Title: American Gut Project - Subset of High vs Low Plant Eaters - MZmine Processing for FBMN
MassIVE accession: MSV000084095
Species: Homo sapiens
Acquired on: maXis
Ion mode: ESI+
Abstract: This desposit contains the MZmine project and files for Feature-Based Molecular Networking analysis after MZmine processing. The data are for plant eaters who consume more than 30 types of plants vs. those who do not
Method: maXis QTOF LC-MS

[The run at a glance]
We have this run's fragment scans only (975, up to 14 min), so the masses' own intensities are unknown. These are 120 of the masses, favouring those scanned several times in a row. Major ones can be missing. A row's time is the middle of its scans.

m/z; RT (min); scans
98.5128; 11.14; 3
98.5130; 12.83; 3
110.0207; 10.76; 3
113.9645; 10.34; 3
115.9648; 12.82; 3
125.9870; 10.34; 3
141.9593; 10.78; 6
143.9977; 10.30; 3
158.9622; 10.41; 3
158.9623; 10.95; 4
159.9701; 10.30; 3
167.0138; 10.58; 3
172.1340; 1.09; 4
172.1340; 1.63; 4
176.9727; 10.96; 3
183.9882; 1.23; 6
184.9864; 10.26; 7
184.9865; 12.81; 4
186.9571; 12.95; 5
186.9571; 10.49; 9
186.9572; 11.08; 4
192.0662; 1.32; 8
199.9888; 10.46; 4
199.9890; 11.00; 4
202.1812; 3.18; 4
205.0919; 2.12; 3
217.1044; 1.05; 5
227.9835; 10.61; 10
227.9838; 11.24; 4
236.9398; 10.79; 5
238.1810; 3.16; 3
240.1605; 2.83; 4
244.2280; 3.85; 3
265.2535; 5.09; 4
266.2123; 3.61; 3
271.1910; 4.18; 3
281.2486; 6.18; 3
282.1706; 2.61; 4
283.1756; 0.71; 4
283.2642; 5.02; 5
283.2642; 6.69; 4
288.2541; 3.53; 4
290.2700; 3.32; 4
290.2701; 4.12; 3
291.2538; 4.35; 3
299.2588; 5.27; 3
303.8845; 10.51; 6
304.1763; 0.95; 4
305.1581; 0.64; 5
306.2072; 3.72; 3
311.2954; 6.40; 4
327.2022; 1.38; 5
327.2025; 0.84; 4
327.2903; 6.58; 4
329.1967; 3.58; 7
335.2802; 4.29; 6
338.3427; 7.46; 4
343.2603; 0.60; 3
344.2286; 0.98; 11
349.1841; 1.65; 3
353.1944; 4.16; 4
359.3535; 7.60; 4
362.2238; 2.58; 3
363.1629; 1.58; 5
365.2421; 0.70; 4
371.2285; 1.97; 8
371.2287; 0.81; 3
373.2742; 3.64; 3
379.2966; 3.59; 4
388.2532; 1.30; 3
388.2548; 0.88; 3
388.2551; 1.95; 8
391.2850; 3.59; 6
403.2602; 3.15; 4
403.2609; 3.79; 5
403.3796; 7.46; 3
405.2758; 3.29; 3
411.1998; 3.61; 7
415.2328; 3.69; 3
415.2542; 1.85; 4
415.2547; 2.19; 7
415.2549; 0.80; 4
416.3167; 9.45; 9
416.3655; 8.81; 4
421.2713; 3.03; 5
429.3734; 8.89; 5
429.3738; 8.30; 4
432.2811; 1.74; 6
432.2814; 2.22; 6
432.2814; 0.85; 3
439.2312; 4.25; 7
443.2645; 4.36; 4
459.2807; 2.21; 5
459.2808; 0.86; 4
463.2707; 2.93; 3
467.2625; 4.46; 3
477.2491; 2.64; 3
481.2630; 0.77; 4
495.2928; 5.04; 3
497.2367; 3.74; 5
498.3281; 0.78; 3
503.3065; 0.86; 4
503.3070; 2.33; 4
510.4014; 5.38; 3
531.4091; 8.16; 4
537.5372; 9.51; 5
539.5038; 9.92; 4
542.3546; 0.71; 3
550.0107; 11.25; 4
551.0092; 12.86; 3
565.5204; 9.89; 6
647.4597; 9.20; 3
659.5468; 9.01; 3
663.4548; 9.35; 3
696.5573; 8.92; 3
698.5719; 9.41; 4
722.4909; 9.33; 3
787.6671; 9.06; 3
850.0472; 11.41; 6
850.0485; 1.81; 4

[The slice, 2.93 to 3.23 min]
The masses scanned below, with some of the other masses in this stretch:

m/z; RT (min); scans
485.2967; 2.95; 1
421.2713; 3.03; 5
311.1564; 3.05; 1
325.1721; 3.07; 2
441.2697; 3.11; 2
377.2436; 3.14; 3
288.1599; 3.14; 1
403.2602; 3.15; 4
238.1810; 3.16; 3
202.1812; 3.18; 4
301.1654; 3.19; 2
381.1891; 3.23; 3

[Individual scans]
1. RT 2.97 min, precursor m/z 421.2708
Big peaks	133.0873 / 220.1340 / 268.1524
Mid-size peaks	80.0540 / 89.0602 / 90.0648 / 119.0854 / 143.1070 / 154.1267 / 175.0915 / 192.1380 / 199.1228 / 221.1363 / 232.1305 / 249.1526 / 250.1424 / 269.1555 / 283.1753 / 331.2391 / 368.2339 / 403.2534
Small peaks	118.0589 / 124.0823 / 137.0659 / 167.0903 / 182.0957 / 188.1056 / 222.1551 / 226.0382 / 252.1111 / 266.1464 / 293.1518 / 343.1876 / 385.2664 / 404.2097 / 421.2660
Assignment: By mass alone: 143.1070 C8H15O2+, 119.0854 C9H11+, 89.0602 C4H9O2+.

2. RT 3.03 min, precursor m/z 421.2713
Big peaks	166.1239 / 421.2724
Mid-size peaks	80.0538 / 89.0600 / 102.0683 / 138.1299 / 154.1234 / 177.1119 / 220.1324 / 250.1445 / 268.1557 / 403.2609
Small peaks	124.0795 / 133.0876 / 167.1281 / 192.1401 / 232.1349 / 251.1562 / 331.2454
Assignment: Neutral losses: H2O to 403.2609. By mass alone: 89.0600 C4H9O2+.

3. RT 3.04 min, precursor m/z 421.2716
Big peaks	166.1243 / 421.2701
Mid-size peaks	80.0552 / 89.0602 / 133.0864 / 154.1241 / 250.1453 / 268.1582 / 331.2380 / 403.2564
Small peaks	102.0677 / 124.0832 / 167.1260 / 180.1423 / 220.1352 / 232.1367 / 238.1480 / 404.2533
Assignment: By mass alone: 133.0864 C6H13O3+, 89.0602 C4H9O2+.

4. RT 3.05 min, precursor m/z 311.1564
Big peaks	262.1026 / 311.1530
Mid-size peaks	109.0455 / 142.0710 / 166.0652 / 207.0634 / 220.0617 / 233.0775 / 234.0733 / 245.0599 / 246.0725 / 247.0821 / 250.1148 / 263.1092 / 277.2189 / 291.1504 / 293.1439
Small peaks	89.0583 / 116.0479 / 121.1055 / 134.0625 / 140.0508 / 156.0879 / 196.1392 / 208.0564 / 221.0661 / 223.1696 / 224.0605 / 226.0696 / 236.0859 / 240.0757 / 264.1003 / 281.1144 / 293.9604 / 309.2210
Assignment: [M+H]+ of C19H19FN2O; best candidate, uncertain: N-desmethyl-citalopram, CNCCCC1(c2ccc(F)cc2)OCc2cc(C#N)ccc21.

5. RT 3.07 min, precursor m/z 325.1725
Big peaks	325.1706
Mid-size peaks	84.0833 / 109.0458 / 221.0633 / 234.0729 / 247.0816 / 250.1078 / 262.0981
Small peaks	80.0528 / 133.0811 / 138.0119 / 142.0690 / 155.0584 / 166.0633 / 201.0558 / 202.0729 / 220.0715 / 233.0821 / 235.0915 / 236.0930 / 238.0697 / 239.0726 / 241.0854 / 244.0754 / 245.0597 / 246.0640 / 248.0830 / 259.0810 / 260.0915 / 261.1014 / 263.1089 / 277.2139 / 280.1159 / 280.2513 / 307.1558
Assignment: [M+H]+ of C20H21FN2O; best candidate, uncertain: Citalopram, CN(C)CCCC1(c2ccc(F)cc2)OCc2cc(C#N)ccc21.

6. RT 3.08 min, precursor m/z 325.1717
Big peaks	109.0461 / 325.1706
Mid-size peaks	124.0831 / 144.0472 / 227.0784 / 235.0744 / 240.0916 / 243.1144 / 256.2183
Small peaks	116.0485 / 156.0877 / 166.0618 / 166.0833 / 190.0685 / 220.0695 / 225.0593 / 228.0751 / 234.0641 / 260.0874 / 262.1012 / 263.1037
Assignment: Ion formula C20H22FN2O+; adduct and structure open.

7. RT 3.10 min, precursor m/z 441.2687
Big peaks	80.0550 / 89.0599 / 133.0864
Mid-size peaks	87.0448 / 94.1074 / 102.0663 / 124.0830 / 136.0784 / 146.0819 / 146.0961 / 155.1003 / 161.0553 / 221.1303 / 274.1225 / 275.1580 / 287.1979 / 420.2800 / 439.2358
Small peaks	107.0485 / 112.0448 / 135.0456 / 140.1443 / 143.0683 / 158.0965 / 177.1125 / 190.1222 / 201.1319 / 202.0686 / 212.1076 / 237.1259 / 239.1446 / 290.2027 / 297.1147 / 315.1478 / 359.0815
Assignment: Best ion formula, uncertain: C20H41O10+.
Peak formulas, by exact mass:
  237.1259 C17H17O+
  177.1125 C8H17O4+
  133.0864 C6H13O3+
  107.0485 C7H7O+
  89.0599 C4H9O2+
  87.0448 C4H7O2+

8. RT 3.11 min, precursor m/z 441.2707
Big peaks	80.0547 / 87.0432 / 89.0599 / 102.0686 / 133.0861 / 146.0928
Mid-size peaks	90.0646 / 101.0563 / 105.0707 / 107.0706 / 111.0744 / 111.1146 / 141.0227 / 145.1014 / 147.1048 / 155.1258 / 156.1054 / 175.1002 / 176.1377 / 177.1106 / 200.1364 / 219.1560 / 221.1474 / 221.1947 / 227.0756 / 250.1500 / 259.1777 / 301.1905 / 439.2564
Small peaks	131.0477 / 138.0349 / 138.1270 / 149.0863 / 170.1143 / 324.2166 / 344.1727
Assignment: Best ion formula, uncertain: C20H41O10+.
Peak formulas, by exact mass:
  227.0756 C7H15O8+
  145.1014 C11H13+
  133.0861 C6H13O3+
  107.0706 C4H11O3+
  89.0599 C4H9O2+
  87.0432 C4H7O2+

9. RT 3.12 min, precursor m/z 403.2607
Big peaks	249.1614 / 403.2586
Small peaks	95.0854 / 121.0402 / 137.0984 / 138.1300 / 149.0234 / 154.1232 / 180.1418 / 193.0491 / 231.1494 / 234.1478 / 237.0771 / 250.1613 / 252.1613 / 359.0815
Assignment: Best ion formula, uncertain: C23H35N2O4+. This scan alone may not settle the call.

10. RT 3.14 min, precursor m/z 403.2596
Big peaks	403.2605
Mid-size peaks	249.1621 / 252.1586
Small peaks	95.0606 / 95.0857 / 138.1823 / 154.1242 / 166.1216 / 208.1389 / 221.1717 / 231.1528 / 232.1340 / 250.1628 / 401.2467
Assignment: Best ion formula, uncertain: C23H35N2O4+.

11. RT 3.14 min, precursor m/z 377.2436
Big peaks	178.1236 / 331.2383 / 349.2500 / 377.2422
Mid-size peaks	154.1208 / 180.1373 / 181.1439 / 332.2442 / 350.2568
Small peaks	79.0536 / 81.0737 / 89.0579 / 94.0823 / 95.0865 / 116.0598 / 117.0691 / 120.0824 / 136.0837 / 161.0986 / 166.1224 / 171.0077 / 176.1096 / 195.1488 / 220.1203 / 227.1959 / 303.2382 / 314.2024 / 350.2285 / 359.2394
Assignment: Neutral losses: CH2O2 to 331.2383. By mass alone: 79.0536 C6H7+.

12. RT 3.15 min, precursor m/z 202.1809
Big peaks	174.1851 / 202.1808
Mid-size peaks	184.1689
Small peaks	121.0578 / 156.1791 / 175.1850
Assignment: Ion C11H24NO2+, likely [M+H]+ of C11H23NO2; structure open.
Peak formulas, by exact mass:
  202.1808 C11H24NO2+ (precursor)
  184.1689 C11H22NO+ loss of H2O
  174.1851 C10H24NO+ loss of CO
Possible structures for C11H23NO2 [M+H]+ (probability):
  18% CCCCCCCCN(C=O)CCO (in silico)
  82% something else

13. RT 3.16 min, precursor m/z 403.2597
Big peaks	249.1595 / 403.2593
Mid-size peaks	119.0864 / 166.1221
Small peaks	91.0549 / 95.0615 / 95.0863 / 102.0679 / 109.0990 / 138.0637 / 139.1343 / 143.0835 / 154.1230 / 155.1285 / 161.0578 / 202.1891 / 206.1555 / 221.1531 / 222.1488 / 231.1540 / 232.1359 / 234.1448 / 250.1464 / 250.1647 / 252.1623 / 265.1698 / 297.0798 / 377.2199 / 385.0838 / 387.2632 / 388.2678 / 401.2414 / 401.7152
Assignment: Ion C23H35N2O4+, likely [M+H]+ of C23H34N2O4; structure open.
Peak formulas, by exact mass:
  403.2593 C23H35N2O4+ (precursor)
  249.1595 C14H21N2O2+ loss of C9H14O2
  222.1488 C13H20NO2+ loss of C10H15NO2
  221.1531 C14H21O2+ loss of C9H14N2O2
  166.1221 C10H16NO+
  154.1230 C9H16NO+
  95.0863 C7H11+
  91.0549 C7H7+
Possible structures for C23H34N2O4 [M+H]+ (probability):
  7% CCCCn1c2c(cc(C(=O)NC3CCCCC3C(=O)OCC)c1=O)CCCC2
  4% CCOc1ccc(CCNC(=O)C2CCC(=O)N2C2CCCCC2)cc1OCC
  89% something else

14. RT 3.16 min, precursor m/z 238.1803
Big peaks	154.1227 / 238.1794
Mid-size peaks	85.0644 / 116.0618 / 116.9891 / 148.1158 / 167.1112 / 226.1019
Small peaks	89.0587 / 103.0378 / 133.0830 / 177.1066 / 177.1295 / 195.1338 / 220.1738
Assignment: Ion formula C14H24NO2+; adduct and structure open.
Peak formulas, by exact mass:
  238.1794 C14H24NO2+ (precursor)
  154.1227 C9H16NO+ loss of C5H8O
  116.0618 C9H8+•
  85.0644 C5H9O+ loss of C9H15NO

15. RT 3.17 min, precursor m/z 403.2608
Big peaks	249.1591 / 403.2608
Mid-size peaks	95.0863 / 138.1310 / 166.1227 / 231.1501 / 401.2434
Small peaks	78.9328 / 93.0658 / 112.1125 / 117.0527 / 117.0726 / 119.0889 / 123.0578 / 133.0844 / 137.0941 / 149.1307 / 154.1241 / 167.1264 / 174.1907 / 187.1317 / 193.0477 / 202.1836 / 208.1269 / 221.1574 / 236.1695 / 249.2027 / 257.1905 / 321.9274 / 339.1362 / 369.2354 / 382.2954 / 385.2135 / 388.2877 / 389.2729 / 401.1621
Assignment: Best ion formula, uncertain: C23H35N2O4+. This scan alone may not settle the call.

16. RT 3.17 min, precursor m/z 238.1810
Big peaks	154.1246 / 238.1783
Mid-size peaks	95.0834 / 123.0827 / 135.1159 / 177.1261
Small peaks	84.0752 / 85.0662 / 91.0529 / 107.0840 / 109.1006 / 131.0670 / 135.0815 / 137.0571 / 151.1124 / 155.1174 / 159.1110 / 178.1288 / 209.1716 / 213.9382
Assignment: Best ion formula, uncertain: C14H24NO2+. This scan alone may not settle the call.

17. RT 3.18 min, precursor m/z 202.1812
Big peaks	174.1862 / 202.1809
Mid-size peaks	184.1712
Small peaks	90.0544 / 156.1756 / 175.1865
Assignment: Best ion formula, uncertain: C11H24NO2+. This scan alone may not settle the call.

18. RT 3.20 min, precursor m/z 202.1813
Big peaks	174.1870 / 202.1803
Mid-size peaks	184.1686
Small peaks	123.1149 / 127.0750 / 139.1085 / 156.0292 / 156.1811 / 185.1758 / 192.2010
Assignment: Ion formula C11H24NO2+; adduct and structure open. This scan alone may not settle the call.

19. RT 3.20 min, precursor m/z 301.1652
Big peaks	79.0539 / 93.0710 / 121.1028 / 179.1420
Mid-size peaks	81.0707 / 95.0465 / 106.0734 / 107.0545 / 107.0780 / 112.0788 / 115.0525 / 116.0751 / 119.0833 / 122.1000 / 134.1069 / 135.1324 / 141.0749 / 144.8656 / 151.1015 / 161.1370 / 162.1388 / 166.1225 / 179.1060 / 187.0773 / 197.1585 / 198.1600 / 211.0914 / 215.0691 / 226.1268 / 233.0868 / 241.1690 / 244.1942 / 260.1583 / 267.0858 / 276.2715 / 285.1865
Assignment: Ion formula C15H25O6+; adduct and structure open. This scan alone may not settle the call. Much of the strong signal is not assigned to this ion.

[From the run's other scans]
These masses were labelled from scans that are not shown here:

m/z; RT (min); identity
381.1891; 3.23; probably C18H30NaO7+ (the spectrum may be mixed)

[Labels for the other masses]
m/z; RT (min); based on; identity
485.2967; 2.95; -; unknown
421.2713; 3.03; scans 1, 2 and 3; unknown
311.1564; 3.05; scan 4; tentatively N-desmethyl-citalopram, C19H19FN2O [M+H]+
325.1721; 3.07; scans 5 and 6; tentatively Citalopram, C20H21FN2O [M+H]+
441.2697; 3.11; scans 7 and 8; tentatively C20H41O10+
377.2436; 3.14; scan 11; unknown
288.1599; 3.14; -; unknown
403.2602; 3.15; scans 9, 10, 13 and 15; probably C23H34N2O4 [M+H]+
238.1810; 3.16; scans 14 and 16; C14H24NO2+
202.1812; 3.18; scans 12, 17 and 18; probably C11H23NO2 [M+H]+
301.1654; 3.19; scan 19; probably C15H25O6+ (the spectrum may be mixed)